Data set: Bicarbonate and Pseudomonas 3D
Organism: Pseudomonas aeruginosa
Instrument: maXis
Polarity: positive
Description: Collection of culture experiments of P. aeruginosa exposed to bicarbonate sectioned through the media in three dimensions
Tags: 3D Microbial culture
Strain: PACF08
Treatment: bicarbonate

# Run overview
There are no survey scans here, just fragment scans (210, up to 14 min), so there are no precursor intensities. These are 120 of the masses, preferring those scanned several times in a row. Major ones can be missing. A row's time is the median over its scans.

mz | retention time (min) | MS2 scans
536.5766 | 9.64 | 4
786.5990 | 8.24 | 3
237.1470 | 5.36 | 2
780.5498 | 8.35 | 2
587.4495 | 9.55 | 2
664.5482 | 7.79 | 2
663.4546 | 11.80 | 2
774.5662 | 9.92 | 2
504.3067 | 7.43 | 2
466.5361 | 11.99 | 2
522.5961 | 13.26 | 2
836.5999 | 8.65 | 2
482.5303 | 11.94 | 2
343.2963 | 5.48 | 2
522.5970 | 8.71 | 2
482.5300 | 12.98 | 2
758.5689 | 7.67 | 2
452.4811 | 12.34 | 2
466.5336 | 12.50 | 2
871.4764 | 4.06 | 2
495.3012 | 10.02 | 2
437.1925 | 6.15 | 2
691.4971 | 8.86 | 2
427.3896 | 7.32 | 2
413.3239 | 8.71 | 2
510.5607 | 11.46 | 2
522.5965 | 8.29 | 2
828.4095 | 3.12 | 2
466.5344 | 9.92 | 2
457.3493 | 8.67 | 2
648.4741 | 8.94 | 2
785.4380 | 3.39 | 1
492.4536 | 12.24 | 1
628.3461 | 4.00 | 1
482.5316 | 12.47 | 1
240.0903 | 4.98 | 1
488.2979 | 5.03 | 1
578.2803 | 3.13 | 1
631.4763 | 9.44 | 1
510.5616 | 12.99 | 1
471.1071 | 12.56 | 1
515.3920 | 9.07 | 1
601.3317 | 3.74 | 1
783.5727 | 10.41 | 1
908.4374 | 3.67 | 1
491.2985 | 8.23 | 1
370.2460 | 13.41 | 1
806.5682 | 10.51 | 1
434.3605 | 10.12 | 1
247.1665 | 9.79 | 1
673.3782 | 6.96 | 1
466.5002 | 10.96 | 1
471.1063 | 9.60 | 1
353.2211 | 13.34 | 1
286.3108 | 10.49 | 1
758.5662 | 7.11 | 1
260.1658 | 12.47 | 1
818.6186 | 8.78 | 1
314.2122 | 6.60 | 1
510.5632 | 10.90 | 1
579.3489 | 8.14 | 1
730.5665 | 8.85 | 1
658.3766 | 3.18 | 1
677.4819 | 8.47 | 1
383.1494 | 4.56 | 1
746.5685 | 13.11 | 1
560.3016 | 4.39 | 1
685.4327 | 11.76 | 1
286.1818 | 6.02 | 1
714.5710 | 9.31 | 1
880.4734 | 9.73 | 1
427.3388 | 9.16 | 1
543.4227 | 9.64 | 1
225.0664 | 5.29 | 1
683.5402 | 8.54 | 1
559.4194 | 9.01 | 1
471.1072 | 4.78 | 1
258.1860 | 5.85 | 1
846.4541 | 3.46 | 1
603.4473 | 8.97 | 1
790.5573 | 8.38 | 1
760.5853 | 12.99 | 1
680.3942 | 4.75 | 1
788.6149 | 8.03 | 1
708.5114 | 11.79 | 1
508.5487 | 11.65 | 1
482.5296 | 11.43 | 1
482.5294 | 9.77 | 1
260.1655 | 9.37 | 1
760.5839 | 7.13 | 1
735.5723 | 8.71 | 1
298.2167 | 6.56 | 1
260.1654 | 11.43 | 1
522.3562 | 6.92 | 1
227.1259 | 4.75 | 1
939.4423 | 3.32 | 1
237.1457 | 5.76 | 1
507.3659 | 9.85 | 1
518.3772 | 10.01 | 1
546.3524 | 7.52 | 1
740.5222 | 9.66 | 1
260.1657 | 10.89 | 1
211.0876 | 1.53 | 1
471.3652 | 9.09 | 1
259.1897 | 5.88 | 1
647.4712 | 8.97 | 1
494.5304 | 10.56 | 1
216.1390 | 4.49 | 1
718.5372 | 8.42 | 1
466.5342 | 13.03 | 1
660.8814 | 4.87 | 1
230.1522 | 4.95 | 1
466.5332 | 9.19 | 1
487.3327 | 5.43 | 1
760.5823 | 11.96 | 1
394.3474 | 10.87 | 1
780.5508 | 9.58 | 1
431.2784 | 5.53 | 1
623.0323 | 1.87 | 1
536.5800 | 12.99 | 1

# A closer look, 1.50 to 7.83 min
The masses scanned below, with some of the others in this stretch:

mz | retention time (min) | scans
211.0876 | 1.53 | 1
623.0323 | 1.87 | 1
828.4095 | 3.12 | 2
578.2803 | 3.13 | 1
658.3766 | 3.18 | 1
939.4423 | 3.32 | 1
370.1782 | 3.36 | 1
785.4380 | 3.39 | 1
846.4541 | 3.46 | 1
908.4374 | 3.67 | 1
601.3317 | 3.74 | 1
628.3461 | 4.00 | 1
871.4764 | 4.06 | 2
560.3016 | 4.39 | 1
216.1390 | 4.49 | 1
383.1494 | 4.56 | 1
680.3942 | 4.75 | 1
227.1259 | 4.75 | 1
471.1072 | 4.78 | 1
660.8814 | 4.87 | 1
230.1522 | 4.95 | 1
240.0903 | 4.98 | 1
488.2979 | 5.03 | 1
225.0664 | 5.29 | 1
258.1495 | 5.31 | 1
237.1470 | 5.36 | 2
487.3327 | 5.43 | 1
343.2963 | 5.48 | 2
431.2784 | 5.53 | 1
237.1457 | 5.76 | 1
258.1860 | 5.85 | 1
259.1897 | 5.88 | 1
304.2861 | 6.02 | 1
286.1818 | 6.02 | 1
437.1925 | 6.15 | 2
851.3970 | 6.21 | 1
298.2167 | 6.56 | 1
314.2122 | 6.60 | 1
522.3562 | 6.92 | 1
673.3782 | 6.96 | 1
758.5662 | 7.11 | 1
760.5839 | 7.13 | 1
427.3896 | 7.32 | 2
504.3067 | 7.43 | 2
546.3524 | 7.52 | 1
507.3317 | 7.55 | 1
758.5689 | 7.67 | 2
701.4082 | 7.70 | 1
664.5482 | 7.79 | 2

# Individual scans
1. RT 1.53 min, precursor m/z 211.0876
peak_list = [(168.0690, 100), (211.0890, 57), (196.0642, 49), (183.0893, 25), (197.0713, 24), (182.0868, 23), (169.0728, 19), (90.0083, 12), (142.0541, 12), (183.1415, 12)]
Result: Candidate ion formulas, none certain: C13H11N2O+ 0.69; C11H16O2P+ 0.19; C12H16ClO+ 0.11. If right, neutral C13H10N2O, [M+H]+.

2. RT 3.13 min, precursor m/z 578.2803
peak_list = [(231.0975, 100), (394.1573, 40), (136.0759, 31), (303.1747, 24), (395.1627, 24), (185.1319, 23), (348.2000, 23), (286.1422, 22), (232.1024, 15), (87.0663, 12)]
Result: Ion formula probably C27H40N5O9+. A better scan would help confirm this. (p = 0.74).
Peak assignments:
- 395.1627 C13H25N5O9+•
- 303.1747 C22H23O+
- 286.1422 C17H20NO3+
- 231.0975 C9H15N2O5+
- 185.1319 C14H17+
- 136.0759 C8H10NO+

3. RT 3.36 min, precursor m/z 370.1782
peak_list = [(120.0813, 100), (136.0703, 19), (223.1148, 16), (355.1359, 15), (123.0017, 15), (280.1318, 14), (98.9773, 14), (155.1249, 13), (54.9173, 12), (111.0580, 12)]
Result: Small ions: 120.0813 C8H10N+. Often a marker: 120.0813 (phenylalanine immonium); isomers are possible.

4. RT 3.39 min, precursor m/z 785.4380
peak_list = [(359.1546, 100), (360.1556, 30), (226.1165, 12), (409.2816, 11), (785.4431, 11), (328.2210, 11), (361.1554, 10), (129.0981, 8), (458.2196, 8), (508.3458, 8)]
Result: Likely formula C35H60N8O12 ([M+H]+, ion C35H61N8O12+). A better scan would help confirm this. (p = 0.88)

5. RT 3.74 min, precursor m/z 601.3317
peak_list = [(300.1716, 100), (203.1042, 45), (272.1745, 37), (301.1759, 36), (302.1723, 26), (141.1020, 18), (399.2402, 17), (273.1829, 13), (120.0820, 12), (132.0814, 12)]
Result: Ion formula probably C30H45N6O7+. A better scan would help confirm this. (p = 0.67).
Peak assignments:
- 272.1745 C16H22N3O+
- 203.1042 C9H11N6+
- 141.1020 C7H13N2O+
- 132.0814 C9H10N+
Structure candidates for C30H44N6O7 [M+H]+, most likely first:
- 0.10 CC(C)CC(N)C(=O)NC(Cc1c[nH]c2ccccc12)C(=O)NC(C(=O)N1CCCC1C(=O)NC(CO)C(=O)O)C(C)C (in silico)
- 0.03 CCC(C)C(N)C(=O)NC(Cc1c[nH]c2ccccc12)C(=O)NC(C(=O)N1CCCC1C(=O)NC(CO)C(=O)O)C(C)C (in silico)
- 0.87 not listed

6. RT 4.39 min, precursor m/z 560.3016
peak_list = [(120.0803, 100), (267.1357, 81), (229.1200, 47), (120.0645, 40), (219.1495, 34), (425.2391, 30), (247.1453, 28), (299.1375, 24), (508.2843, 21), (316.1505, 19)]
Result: Small ions: 120.0803 C8H10N+, 120.0645 C4H10NO3+. Often a marker: 120.0803 (phenylalanine immonium); isomers are possible. Candidate ion formulas, none certain: C27H47NO9P+ 0.09.

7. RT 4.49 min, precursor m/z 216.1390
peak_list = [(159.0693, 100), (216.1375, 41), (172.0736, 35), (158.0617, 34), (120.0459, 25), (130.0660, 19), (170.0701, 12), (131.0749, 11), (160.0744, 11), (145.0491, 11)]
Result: Composition C14H18NO+; not identified further. A better scan would help confirm this.

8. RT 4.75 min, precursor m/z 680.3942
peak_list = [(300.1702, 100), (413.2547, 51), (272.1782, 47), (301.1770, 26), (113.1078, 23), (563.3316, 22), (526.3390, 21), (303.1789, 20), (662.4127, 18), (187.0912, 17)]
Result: Small ions: 113.1078 C6H13N2+.

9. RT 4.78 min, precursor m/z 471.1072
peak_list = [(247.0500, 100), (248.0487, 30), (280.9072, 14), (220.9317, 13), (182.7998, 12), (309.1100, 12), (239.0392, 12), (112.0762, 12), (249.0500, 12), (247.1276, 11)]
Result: Tentatively phenazine-1-carboxylic acid, O=C(O)c1cccc2nc3ccccc3nc12 or a related isomer (C13H8N2O2, [2M+Na]+). This ion alone may not settle the call. (p = 0.57)

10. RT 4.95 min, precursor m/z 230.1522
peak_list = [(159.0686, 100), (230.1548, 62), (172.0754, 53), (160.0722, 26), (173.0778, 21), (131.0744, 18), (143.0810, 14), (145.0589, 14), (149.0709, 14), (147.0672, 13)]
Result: Ion formula probably C15H20NO+. A better scan would help confirm this.

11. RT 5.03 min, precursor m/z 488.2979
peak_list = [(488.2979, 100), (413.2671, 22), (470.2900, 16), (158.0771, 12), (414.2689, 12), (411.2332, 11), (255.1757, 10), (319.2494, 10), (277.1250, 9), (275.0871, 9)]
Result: Composition C26H43NNaO6+; not identified further. A better scan would help confirm this.

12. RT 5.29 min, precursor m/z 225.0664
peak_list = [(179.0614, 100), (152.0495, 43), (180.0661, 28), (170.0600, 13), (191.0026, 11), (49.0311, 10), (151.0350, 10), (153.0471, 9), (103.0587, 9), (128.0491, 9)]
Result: [M+H]+ of C13H8N2O2; best candidate, uncertain: phenazine-1-carboxylic acid, O=C(O)c1cccc2nc3ccccc3nc12. (p = 0.61).
Peak assignments:
- 179.0614 C12H7N2+ (loss of CH2O2)
- 170.0600 C11H8NO+ (loss of C2HNO)
- 152.0495 C11H6N+ (loss of C2H3NO2)
- 128.0491 C9H6N+ (loss of C4H3NO2)
Structure candidates for C13H8N2O2 [M+H]+, most likely first:
- 0.61 phenazine-1-carboxylic acid, O=C(O)c1cccc2nc3ccccc3nc12
- 0.39 not listed

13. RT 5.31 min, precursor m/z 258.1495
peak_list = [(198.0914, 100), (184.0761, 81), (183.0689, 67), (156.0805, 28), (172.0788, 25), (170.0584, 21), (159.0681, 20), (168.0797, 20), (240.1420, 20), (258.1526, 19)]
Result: Candidate ion formulas, none certain: C16H20NO2+ 0.93. If right, neutral C16H19NO2, [M+H]+. Assuming C16H20NO2+: assigned product ions: 198.0914 C13H12NO+, 184.0761 C12H10NO+, 168.0797 C12H10N+, 156.0805 C11H10N+.

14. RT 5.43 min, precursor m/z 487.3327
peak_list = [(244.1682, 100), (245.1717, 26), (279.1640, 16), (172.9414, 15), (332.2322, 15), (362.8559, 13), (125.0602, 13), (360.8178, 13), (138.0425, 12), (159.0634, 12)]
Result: Ion formula probably C32H43N2O2+. A better scan would help confirm this. Much of the strong signal is not assigned to this ion.

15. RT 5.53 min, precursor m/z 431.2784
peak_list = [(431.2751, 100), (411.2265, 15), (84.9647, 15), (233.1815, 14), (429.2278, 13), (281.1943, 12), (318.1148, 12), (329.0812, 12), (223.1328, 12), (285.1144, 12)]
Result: Ion formula probably C24H40NaO5+. This ion alone may not settle the call. Much of the strong signal is not assigned to this ion.

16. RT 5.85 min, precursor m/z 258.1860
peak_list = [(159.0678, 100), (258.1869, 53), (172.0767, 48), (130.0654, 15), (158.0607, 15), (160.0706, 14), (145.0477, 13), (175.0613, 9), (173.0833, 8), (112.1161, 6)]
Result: [M+H]+ of C17H23NO; best candidate, uncertain: 2-n-octyl-4-hydroxyquinoline, CCCCCCCCc1cc(=O)c2ccccc2[nH]1. (p = 0.56).
Peak assignments:
- 258.1869 precursor
- 172.0767 C11H10NO+ (loss of C6H14)
- 159.0678 C10H9NO+•
- 158.0607 C10H8NO+ (loss of C7H16)
- 130.0654 C9H8N+ (loss of C8H16O)
Structure candidates for C17H23NO [M+H]+, most likely first:
- 0.56 2-n-octyl-4-hydroxyquinoline, CCCCCCCCc1cc(=O)c2ccccc2[nH]1
- 0.05 2-(6-methylheptyl)-1H-quinolin-4-one, CC(C)CCCCCc1cc(=O)c2ccccc2[nH]1
- 0.04 2-(4-methylheptyl)-1H-quinolin-4-one, CCCC(C)CCCc1cc(=O)c2ccccc2[nH]1
- 0.35 not listed

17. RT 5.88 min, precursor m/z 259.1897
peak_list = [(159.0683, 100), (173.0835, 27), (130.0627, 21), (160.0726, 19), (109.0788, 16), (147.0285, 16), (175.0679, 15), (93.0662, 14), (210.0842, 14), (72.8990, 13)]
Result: No confident match or formula.

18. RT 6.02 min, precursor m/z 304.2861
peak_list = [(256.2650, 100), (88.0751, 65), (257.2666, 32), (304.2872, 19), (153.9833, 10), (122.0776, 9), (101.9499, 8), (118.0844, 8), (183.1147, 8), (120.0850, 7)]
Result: Ion formula probably C17H38NO3+. (p = 0.57).
Peak assignments:
- 304.2872 precursor
- 256.2650 C16H34NO+ (loss of CH4O2)
- 88.0751 C4H10NO+

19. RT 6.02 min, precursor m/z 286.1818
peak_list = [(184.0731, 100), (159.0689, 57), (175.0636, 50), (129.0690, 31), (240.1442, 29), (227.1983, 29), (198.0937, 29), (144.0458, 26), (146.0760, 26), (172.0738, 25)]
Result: Unassigned.

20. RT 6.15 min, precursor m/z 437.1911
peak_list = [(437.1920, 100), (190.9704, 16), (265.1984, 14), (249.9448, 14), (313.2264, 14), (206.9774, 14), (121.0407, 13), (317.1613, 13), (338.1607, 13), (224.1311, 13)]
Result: Ion formula probably C24H30NaO6+. A better scan would help confirm this. Much of the strong signal is not assigned to this ion.

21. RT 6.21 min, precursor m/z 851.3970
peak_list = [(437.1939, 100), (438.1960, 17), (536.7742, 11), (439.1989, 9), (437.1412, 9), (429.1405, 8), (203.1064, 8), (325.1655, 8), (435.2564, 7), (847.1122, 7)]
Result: Ion formula probably C48H60NaO12+. A better scan would help confirm this. (p = 0.77).
Peak assignments:
- 439.1989 C22H31O9+
- 429.1405 C19H25O11+
- 325.1655 C17H25O6+
- 203.1064 C13H15O2+

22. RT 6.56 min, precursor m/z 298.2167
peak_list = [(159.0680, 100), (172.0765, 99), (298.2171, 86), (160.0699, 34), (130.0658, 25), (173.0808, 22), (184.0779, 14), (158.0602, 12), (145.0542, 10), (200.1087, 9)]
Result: Likely formula C20H27NO ([M+H]+, ion C20H28NO+). A better scan would help confirm this. (p = 0.86).
Peak assignments:
- 298.2171 precursor
- 172.0765 C11H10NO+ (loss of C9H18)
- 159.0680 C10H9NO+•
- 158.0602 C10H8NO+ (loss of C10H20)
- 130.0658 C9H8N+ (loss of C11H20O)
Structure candidates for C20H27NO [M+H]+, most likely first:
- 0.12 2-[(Z)-undec-4-enyl]-1H-quinolin-4-one, CCCCCCC=CCCCc1cc(=O)c2ccccc2[nH]1
- 0.03 3-ethyl-2-non-2-enyl-1H-quinolin-4-one, CCCCCCC=CCc1[nH]c2ccccc2c(=O)c1CC
- 0.85 not listed

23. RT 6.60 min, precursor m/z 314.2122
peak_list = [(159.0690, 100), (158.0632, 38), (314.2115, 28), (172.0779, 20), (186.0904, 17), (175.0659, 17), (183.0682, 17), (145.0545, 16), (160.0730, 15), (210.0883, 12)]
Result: Likely formula C20H27NO2 ([M+H]+, ion C20H28NO2+).

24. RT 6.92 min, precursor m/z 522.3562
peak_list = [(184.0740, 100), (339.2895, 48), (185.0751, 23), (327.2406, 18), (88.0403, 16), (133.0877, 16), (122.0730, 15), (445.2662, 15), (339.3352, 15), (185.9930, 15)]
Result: Ion formula probably C26H53NO7P+.

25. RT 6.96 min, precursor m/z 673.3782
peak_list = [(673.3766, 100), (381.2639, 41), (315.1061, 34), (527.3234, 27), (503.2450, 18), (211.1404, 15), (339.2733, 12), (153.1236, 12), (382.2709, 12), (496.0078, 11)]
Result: Ion formula probably C32H58NaO13+. (p = 0.60).
Peak assignments:
- 673.3766 precursor
- 527.3234 C28H47O9+
- 381.2639 C22H37O5+
- 153.1236 C8H18NaO+
Structure candidates for C32H58O13 [M+Na]+, most likely first:
- 0.38 Rha-Rha-C10-C10, CCCCCCCC(CC(=O)O)OC(=O)CC(CCCCCCC)OC1OC(C)C(O)C(O)C1OC1OC(C)C(O)C(O)C1O
- 0.06 CCCCCCCC(CC(=O)O)OC(=O)CC(CCCCCCC)OC1OC(C)C(O)C(OC2OC(C)C(O)C(O)C2O)C1O
- 0.05 CCCCCC(C)C(CC(=O)O)OC(=O)CC(OC1OC(C)C(O)C(O)C1OC1OC(C)C(O)C(O)C1O)C(C)CCCCC
- 0.51 not listed

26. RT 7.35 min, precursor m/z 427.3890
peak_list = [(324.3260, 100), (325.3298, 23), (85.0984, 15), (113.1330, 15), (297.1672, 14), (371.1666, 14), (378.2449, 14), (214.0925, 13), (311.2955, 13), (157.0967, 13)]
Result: Composition C25H51N2O3+; not identified further. A better scan would help confirm this.

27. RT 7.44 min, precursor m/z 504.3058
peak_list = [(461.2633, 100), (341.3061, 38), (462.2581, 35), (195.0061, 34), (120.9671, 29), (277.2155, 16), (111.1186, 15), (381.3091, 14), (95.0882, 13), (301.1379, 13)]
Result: Probably LPE 18:0, C23H48NO7P, as [M+Na]+. (p = 0.81).
Peak assignments:
- 462.2581 C20H42NNaO7P+ (loss of C3H6)
- 461.2633 C21H43NaO7P+ (loss of C2H5N)
- 341.3061 C21H41O3+ (loss of C2H7NNaO4P)
- 120.9671 C2H2O4P+

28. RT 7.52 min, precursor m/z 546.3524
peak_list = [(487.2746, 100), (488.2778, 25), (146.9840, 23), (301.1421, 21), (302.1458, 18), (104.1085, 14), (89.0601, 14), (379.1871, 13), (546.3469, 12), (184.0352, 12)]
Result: Composition C26H54NNaO7P+; not identified further. A better scan would help confirm this.

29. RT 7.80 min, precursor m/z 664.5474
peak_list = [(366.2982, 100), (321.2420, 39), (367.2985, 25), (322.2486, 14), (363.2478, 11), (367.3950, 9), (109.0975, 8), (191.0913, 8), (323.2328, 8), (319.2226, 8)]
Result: Ion formula probably C40H74NO6+. A better scan would help confirm this. (p = 0.80).
Peak assignments:
- 367.3950 C25H51O+
- 366.2982 C22H40NO3+
- 322.2486 C20H34O3+•
- 321.2420 C20H33O3+
- 191.0913 C8H15O5+

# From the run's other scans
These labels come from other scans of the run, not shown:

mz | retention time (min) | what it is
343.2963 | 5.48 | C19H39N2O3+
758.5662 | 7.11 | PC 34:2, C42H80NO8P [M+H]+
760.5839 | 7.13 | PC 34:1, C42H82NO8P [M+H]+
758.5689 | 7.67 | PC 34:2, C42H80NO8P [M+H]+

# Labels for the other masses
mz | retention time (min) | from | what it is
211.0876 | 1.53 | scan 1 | not assigned
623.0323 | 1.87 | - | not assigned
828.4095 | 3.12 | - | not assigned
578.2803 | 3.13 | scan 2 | tentatively C27H40N5O9+
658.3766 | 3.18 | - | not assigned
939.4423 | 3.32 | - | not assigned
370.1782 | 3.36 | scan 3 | not assigned
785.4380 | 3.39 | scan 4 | probably C35H60N8O12 [M+H]+
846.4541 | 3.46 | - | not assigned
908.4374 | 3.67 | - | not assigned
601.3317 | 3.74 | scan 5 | tentatively C30H45N6O7+
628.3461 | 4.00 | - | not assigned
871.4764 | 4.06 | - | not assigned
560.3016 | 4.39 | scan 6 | not assigned
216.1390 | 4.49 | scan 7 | probably C14H18NO+
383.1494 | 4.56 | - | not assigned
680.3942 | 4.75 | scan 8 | not assigned
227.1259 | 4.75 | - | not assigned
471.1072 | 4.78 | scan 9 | tentatively phenazine-1-carboxylic acid or an isomer, C13H8N2O2 [2M+Na]+
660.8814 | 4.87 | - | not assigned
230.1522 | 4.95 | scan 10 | tentatively C15H20NO+
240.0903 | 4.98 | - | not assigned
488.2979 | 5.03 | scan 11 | probably C26H43NNaO6+
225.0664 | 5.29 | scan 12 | tentatively phenazine-1-carboxylic acid, C13H8N2O2 [M+H]+
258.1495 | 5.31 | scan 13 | not assigned
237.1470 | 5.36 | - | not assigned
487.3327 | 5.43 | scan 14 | tentatively C32H43N2O2+ (the spectrum may be mixed)
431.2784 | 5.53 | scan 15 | tentatively C24H40NaO5+ (the spectrum may be mixed)
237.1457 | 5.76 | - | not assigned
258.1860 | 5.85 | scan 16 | tentatively 2-n-octyl-4-hydroxyquinoline, C17H23NO [M+H]+
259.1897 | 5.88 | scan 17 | not assigned
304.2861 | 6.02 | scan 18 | tentatively C17H38NO3+
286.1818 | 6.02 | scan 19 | not assigned
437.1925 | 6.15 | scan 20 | tentatively C24H30NaO6+ (the spectrum may be mixed)
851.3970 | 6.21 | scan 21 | tentatively C48H60NaO12+
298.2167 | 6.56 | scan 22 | probably C20H27NO [M+H]+
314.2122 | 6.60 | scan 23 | probably C20H27NO2 [M+H]+
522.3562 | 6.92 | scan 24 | tentatively C26H53NO7P+
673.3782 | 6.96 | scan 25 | tentatively C32H58NaO13+
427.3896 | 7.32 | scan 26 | probably C25H51N2O3+
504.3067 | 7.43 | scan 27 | likely LPE 18:0, C23H48NO7P [M+Na]+
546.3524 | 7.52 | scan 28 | probably C26H54NNaO7P+
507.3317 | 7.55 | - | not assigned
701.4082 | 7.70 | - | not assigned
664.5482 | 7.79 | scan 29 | tentatively C40H74NO6+